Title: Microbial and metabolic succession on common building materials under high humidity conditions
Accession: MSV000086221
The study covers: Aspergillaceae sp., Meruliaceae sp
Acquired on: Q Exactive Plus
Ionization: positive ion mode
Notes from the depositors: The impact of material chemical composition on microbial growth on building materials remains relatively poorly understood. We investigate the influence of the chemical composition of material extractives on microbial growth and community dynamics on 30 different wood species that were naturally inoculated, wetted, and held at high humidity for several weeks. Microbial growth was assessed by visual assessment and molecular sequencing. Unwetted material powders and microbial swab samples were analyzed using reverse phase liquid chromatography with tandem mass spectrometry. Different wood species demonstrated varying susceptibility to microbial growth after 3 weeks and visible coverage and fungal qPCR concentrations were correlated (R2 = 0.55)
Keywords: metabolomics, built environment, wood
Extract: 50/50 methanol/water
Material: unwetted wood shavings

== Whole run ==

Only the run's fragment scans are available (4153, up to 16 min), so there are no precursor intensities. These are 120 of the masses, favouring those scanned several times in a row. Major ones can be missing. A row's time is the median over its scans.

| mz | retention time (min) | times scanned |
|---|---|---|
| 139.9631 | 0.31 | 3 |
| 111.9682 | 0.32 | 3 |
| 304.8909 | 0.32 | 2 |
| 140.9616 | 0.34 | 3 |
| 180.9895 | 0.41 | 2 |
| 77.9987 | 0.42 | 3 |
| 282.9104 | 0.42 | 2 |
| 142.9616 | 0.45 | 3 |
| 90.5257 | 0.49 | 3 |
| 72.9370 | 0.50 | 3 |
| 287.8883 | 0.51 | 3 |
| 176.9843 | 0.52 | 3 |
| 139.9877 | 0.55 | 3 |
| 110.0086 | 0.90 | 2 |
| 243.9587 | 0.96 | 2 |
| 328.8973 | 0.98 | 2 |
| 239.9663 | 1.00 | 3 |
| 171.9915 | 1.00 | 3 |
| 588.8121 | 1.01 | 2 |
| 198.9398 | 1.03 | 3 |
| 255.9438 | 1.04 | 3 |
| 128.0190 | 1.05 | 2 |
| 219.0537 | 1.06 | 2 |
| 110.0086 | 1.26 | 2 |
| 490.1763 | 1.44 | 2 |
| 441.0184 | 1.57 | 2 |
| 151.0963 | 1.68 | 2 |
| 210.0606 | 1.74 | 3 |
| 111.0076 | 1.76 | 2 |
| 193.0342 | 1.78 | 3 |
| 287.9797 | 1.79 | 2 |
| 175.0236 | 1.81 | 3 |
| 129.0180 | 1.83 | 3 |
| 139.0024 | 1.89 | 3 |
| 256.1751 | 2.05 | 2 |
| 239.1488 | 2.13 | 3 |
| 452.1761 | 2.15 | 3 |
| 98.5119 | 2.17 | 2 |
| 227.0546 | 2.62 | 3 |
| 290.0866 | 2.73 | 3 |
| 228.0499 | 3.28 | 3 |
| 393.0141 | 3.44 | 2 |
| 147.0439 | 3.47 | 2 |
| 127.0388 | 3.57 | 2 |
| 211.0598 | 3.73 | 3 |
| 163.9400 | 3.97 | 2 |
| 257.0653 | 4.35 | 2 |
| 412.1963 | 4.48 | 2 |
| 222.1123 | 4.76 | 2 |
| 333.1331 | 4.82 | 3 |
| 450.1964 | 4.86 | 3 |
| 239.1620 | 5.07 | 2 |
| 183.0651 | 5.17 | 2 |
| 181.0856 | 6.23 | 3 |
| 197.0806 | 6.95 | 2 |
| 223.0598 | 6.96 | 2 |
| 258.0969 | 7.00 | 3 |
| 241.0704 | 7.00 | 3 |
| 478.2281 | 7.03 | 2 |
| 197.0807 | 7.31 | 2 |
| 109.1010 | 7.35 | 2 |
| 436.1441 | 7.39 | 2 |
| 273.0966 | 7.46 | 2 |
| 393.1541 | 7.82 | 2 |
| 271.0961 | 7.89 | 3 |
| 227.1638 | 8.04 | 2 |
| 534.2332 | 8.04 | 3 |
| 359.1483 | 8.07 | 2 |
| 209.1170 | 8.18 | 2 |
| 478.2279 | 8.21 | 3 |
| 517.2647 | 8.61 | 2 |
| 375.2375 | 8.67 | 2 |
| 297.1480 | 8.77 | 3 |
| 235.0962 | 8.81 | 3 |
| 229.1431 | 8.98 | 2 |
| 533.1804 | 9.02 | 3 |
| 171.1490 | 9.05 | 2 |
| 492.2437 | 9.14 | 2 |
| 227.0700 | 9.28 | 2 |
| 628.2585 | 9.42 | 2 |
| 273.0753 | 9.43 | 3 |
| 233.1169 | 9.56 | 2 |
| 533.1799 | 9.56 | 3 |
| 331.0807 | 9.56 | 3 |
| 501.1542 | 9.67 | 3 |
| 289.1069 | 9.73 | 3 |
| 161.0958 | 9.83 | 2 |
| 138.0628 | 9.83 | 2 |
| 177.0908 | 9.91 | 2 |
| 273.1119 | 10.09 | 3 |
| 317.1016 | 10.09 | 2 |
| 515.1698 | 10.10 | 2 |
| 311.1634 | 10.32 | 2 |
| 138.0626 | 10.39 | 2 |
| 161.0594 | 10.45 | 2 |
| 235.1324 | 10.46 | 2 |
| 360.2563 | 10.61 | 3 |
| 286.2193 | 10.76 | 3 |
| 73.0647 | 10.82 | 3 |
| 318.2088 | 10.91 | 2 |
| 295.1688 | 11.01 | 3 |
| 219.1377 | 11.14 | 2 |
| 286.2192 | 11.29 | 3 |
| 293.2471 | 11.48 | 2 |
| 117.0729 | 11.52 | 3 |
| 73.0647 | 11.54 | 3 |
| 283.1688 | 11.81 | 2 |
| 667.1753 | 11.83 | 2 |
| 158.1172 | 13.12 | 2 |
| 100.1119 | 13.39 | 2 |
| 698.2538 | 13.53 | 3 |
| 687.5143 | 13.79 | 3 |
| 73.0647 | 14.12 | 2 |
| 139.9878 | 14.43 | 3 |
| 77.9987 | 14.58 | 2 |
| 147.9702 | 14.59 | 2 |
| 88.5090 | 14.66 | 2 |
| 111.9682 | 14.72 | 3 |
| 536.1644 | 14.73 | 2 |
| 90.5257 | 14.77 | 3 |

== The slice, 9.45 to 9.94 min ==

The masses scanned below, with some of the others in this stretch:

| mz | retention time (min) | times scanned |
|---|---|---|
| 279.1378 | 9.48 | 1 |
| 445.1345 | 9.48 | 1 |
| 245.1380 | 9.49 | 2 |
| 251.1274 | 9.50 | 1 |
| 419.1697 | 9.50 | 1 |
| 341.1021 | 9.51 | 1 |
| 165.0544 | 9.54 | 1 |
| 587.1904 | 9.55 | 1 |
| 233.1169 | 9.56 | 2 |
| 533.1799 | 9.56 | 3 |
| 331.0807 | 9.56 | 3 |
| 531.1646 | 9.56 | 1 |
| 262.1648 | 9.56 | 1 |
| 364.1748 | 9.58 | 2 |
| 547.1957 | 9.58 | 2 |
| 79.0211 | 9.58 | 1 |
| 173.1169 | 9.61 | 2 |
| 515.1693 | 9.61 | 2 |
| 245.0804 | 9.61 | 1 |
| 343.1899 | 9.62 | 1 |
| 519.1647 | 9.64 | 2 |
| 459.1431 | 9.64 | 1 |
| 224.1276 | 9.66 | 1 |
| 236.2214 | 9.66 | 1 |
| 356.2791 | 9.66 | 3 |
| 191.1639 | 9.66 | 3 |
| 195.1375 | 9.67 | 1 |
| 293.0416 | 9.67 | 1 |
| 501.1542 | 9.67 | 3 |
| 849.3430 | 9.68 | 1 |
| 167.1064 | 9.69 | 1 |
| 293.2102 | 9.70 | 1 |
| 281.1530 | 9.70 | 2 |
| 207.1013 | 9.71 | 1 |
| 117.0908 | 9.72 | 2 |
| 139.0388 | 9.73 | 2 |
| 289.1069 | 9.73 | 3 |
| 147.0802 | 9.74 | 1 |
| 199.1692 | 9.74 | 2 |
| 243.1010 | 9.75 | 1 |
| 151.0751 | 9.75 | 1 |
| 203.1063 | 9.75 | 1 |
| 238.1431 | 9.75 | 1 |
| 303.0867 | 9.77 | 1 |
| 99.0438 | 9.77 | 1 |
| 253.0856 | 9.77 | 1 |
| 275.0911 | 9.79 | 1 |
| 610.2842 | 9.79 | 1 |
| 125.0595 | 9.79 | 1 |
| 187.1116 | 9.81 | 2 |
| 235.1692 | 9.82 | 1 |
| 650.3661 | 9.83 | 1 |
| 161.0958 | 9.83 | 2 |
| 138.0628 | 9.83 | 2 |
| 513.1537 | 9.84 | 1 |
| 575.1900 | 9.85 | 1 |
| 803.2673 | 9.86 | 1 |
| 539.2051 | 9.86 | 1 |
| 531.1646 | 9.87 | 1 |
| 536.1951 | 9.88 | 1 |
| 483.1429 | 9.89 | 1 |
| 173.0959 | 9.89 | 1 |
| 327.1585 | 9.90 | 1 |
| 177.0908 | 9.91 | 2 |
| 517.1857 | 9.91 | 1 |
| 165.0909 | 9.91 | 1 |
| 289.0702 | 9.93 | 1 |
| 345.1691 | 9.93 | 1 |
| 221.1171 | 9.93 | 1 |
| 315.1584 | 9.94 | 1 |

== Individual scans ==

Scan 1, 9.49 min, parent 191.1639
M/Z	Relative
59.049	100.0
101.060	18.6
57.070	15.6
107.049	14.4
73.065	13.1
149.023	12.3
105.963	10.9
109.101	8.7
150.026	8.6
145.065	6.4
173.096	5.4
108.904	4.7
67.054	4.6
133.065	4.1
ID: C10H23O3+; most likely C10H22O3 as [M+H]+. No structure assigned. (p = 0.91). Class: Organooxygen compounds.
Possible structures for C10H22O3 [M+H]+ (probability):
- 1-(1-butoxypropan-2-yloxy)propan-2-ol, CCCCOCC(C)OCC(C)O 17%
- 3-(3-butoxypropoxy)propan-1-ol, CCCCOCCCOCCCO (in silico) 3%
- other 80%

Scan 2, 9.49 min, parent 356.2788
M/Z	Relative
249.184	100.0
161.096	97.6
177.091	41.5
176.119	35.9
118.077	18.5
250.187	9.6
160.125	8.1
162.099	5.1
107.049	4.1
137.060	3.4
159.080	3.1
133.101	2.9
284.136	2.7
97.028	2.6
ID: Best ion formula, uncertain: C20H38NO4+. (p = 0.78)

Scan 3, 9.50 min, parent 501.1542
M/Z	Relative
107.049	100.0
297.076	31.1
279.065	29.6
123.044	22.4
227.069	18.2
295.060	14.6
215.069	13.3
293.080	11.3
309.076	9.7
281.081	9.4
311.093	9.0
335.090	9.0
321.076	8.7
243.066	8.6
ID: C29H25O8+; most likely C29H24O8 as [M+H]+. No structure assigned. (p = 0.95)

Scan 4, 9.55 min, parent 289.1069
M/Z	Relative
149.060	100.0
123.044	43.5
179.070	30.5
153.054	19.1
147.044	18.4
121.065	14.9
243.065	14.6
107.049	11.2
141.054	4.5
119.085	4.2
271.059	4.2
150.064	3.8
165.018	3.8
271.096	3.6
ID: C16H17O5+; most likely C16H16O5 as [M+H]+. No structure assigned. (p = 0.98)

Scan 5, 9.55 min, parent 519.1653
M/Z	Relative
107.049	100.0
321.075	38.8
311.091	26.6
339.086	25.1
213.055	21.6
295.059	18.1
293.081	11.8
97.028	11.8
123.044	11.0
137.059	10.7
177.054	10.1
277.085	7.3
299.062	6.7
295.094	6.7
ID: Best ion formula, uncertain: C29H27O9+. This ion alone may not settle the call. (p = 0.83)

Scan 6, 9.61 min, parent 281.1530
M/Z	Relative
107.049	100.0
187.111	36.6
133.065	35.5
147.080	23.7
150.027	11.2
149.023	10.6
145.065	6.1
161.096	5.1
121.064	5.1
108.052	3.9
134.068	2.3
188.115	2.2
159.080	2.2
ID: The ion is C19H21O2+. This scan alone may not settle the call. (p = 0.91)

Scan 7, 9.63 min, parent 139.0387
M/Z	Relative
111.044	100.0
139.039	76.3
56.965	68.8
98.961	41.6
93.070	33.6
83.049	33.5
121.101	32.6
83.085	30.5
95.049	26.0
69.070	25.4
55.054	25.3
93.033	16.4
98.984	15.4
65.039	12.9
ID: The ion is C7H7O3+.

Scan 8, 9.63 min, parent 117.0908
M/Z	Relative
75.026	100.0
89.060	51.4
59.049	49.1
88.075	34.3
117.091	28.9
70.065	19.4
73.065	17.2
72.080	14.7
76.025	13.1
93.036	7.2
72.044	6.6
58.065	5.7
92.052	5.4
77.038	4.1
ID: Neutral losses: C2H4 to 89.060. By mass alone: 89.060 C4H9O2+, 88.075 C4H10NO+, 72.080 C4H10N+, 70.065 C4H8N+, 59.049 C3H7O+.

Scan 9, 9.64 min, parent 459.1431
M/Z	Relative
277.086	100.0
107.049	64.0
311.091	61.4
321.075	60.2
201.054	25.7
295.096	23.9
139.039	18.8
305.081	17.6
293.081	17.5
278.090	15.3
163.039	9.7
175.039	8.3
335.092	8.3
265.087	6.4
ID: Tentative formulas, best first: C19H27N2O9S+, score 0.42. By mass alone: 139.039 C7H7O3+, 107.049 C7H7O+.

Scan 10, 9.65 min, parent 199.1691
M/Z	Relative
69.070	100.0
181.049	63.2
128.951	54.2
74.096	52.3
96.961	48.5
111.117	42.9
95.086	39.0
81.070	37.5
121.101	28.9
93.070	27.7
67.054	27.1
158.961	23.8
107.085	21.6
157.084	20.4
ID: C12H23O2+; most likely C12H22O2 as [M+H]+. No structure assigned. (p = 0.90)

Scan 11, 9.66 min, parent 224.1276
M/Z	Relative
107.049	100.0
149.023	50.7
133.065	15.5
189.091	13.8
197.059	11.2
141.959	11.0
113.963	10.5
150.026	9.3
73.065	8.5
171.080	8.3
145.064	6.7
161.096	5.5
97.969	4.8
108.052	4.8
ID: The ion is C12H18NO3+. (p = 0.97)

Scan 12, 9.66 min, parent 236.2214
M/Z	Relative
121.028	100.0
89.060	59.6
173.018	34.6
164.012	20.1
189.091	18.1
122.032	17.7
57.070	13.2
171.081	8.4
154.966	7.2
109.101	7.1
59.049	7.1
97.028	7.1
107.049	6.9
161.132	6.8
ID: The ion is C12H30NO3+. This scan alone may not settle the call.

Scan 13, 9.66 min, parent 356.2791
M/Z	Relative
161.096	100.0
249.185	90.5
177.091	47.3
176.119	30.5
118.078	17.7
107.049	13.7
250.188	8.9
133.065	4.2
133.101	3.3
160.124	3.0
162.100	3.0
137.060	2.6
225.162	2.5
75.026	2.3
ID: [M+NH4]+ of C20H34O4; best candidate, uncertain: 1,4-bis(2-tert-butylperoxypropan-2-yl)benzene, CC(C)(C)OOC(C)(C)c1ccc(C(C)(C)OOC(C)(C)C)cc1. (p = 0.56).
Possible structures for C20H34O4 [M+NH4]+ (probability):
- 1,4-bis(2-tert-butylperoxypropan-2-yl)benzene, CC(C)(C)OOC(C)(C)c1ccc(C(C)(C)OOC(C)(C)C)cc1 56%
- other 44%

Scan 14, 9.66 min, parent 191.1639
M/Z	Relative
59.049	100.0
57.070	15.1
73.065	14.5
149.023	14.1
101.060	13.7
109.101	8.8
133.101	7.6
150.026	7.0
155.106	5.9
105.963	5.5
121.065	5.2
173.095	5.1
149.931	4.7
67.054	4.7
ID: C10H23O3+; most likely C10H22O3 as [M+H]+. No structure assigned. (p = 0.92). Class: Organooxygen compounds.
Possible structures for C10H22O3 [M+H]+ (probability):
- 1-(1-butoxypropan-2-yloxy)propan-2-ol, CCCCOCC(C)OCC(C)O 17%
- 3-(3-butoxypropoxy)propan-1-ol, CCCCOCCCOCCCO (in silico) 3%
- other 80%

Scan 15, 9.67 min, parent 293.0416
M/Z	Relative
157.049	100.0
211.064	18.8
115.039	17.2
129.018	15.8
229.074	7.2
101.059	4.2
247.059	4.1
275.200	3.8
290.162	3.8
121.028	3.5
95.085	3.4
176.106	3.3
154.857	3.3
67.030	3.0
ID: Best ion formula, uncertain: C15H10NaO5+. This ion alone may not settle the call.

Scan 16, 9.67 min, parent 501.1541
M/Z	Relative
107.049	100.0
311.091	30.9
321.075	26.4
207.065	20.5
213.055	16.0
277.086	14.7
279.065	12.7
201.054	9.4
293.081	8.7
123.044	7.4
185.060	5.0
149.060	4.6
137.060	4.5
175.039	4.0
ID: C29H25O8+; most likely C29H24O8 as [M+H]+. No structure assigned. This scan alone may not settle the call. (p = 0.86).
Possible structures for C29H24O8 [M+H]+ (probability):
- Oc1ccc(C2Oc3cc(O)ccc3C(c3c(O)cc(O)cc3C=Cc3ccc(O)c(O)c3)C2O)cc1 15%
- other 85%

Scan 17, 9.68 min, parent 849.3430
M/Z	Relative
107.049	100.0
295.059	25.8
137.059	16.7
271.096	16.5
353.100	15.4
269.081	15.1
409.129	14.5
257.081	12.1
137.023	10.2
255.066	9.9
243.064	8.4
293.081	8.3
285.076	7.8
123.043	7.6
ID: By mass alone: 107.049 C7H7O+.

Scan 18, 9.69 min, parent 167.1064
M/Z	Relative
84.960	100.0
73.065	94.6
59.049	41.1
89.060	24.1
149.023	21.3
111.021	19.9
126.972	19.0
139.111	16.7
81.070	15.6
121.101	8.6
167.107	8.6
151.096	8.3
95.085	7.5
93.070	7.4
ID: The ion is C10H15O2+. (p = 0.93)

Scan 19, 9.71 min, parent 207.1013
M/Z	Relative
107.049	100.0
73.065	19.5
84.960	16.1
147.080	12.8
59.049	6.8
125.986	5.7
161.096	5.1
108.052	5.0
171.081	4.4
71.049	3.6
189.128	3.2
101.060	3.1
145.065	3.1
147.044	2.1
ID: The ion is C12H15O3+. (p = 0.99)

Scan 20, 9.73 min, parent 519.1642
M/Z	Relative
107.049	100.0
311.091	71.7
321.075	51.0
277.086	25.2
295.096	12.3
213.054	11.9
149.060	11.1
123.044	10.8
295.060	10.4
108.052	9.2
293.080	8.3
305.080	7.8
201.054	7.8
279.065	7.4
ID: By mass alone: 123.044 C7H7O2+, 107.049 C7H7O+.

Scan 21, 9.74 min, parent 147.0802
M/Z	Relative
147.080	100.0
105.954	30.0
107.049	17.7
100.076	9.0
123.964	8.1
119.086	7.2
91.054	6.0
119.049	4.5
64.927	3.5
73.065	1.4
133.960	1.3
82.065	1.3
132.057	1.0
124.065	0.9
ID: Best ion formula, uncertain: C10H11O+. Possibly formed in the source.

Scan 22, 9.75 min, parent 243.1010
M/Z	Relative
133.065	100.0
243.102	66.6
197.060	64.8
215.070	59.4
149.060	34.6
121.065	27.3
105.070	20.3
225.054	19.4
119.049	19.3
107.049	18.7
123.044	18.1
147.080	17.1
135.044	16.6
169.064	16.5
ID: The ion is C15H15O3+. (p = 1.00)

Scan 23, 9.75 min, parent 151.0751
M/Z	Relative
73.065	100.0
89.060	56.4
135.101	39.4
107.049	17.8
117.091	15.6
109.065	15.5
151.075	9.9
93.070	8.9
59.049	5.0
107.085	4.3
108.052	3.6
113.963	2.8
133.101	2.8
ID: The ion is C9H11O2+.

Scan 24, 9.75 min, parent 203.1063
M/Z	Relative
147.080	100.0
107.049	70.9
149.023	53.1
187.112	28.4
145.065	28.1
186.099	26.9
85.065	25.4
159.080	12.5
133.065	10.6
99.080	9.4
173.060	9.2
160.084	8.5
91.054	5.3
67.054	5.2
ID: Best ion formula, uncertain: C13H15O2+. (p = 0.86)

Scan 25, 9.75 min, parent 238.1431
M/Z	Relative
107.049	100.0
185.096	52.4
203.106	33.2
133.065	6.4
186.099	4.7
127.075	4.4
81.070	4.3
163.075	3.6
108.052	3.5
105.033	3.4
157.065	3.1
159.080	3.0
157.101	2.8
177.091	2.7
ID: C13H20NO3+; most likely C13H16O3 as [M+NH4]+. No structure assigned. (p = 0.95).
Possible structures for C13H16O3 [M+NH4]+ (probability):
- 3-(2-methyl-3,4-dihydrochromen-2-yl)propanoic acid, CC1(CCC(=O)O)CCc2ccccc2O1 20%
- 5-[2-(4-hydroxyphenyl)ethyl]-5-methyloxolan-2-one, CC1(CCc2ccc(O)cc2)CCC(=O)O1 7%
- O=C1CCC(CCCc2ccc(O)cc2)O1 (in silico) 3%
- other 70%

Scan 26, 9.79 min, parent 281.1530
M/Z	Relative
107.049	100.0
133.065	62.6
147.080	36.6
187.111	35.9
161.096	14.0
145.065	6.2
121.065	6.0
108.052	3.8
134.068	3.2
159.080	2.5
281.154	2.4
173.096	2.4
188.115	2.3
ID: The ion is C19H21O2+. (p = 0.98)

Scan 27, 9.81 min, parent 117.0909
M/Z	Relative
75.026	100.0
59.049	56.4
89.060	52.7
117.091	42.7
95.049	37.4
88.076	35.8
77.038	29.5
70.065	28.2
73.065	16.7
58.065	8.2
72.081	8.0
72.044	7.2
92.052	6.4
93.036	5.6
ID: Possibly a dimer of the ion at 59.049. Neutral losses: C2H4 to 89.060. By mass alone: 89.060 C4H9O2+, 88.076 C4H10NO+, 73.065 C4H9O+, 70.065 C4H8N+, 59.049 C3H7O+.

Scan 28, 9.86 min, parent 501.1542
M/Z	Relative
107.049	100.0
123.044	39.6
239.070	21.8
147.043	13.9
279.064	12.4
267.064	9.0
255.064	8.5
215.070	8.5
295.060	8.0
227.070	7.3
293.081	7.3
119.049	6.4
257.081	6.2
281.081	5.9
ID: C29H25O8+; most likely C29H24O8 as [M+H]+. No structure assigned. (p = 0.95)

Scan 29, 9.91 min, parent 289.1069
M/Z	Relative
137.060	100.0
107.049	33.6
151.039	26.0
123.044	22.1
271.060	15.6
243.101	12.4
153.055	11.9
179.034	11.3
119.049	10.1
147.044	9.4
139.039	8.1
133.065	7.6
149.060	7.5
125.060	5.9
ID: C16H17O5+; most likely C16H16O5 as [M+H]+. No structure assigned. (p = 0.94)

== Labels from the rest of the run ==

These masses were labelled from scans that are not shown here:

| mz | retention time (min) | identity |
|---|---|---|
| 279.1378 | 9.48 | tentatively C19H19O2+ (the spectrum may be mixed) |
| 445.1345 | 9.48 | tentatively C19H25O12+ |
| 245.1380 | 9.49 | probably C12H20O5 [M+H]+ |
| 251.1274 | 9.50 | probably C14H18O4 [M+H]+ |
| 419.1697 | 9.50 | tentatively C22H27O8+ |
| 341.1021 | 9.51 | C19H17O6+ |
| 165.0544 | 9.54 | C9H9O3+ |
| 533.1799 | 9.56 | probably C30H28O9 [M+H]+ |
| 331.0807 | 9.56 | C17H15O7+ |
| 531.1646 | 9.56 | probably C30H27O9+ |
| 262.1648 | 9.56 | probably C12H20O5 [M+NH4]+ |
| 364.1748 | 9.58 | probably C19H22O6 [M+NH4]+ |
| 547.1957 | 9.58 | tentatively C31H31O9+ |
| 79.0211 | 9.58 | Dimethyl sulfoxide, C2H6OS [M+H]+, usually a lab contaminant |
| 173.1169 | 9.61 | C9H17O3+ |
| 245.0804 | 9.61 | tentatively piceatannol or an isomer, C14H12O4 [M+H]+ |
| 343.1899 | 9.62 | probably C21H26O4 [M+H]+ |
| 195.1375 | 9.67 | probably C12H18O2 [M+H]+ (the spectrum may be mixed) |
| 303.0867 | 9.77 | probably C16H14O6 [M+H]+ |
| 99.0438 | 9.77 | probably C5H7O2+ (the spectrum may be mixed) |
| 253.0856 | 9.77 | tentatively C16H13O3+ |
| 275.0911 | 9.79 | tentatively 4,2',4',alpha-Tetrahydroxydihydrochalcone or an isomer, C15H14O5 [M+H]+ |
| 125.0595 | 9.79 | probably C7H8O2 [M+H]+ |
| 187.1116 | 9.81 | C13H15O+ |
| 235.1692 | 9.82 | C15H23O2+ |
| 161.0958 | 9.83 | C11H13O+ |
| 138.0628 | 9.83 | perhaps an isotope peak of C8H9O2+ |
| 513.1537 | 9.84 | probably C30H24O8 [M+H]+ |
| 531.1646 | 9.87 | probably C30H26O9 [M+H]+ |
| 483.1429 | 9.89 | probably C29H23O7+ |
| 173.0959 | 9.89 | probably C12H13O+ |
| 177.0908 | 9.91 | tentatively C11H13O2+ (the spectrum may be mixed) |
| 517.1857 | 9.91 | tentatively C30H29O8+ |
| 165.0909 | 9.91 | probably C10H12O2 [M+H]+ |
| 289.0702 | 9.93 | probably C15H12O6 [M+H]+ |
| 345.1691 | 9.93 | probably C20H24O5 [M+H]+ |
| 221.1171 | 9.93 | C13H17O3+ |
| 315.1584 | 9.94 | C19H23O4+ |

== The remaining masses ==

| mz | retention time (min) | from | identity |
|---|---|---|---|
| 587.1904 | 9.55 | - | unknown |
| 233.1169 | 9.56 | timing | probably [M+H-H2O]+ of the molecule that gives 251.1274 (C14H18O4) |
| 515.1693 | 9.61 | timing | probably [M+H-H2O]+ of the molecule that gives 533.1799 (C30H28O9) |
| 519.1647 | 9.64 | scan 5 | tentatively C29H27O9+ |
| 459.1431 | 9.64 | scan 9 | unknown |
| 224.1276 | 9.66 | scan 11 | C12H18NO3+ |
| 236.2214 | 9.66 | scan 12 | probably C12H30NO3+ |
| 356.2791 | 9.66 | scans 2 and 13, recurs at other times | tentatively 1,4-bis(2-tert-butylperoxypropan-2-yl)benzene, C20H34O4 [M+NH4]+, usually a lab contaminant (perhaps background, or a peak's tail) |
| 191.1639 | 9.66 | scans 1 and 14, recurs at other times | probably C10H22O3 [M+H]+ (perhaps background, or a peak's tail) |
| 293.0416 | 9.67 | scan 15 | tentatively C15H10NaO5+ |
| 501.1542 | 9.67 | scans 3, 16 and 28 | probably C29H24O8 [M+H]+ |
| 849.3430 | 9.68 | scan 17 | unknown |
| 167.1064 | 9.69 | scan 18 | C10H15O2+ |
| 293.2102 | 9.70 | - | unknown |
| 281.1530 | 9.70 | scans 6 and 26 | probably C19H21O2+ |
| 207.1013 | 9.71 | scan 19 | C12H15O3+ |
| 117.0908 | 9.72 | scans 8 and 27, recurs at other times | unknown (perhaps background, or a peak's tail) |
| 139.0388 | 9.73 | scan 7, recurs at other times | probably C7H7O3+ (perhaps background, or a peak's tail) |
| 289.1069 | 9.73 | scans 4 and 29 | probably C16H16O5 [M+H]+ |
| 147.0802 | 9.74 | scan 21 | tentatively C10H11O+ |
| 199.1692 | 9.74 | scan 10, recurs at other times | probably C12H22O2 [M+H]+ (perhaps background, or a peak's tail) |
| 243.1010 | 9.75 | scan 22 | C15H15O3+ |
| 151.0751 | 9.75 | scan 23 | probably C9H11O2+ |
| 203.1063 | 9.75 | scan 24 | tentatively C13H15O2+ |
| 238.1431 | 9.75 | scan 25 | probably C13H16O3 [M+NH4]+ |
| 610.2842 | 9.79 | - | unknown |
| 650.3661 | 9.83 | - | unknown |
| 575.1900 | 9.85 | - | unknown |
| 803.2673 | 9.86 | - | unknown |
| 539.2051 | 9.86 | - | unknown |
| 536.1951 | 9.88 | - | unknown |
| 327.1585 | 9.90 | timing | probably [M+H-H2O]+ of the molecule that gives 345.1691 (C20H24O5) |

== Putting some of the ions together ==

- At 9.50 min, 2 masses probably come from one molecule, C14H18O4: 251.1274 [M+H]+ and 233.1169 [M+H-H2O]+.
- At 9.56 min, 2 masses probably come from one molecule, C30H28O9: 533.1799 [M+H]+ and 515.1693 [M+H-H2O]+.
- At 9.93 min, 2 masses probably come from one molecule, C20H24O5: 345.1691 [M+H]+ and 327.1585 [M+H-H2O]+.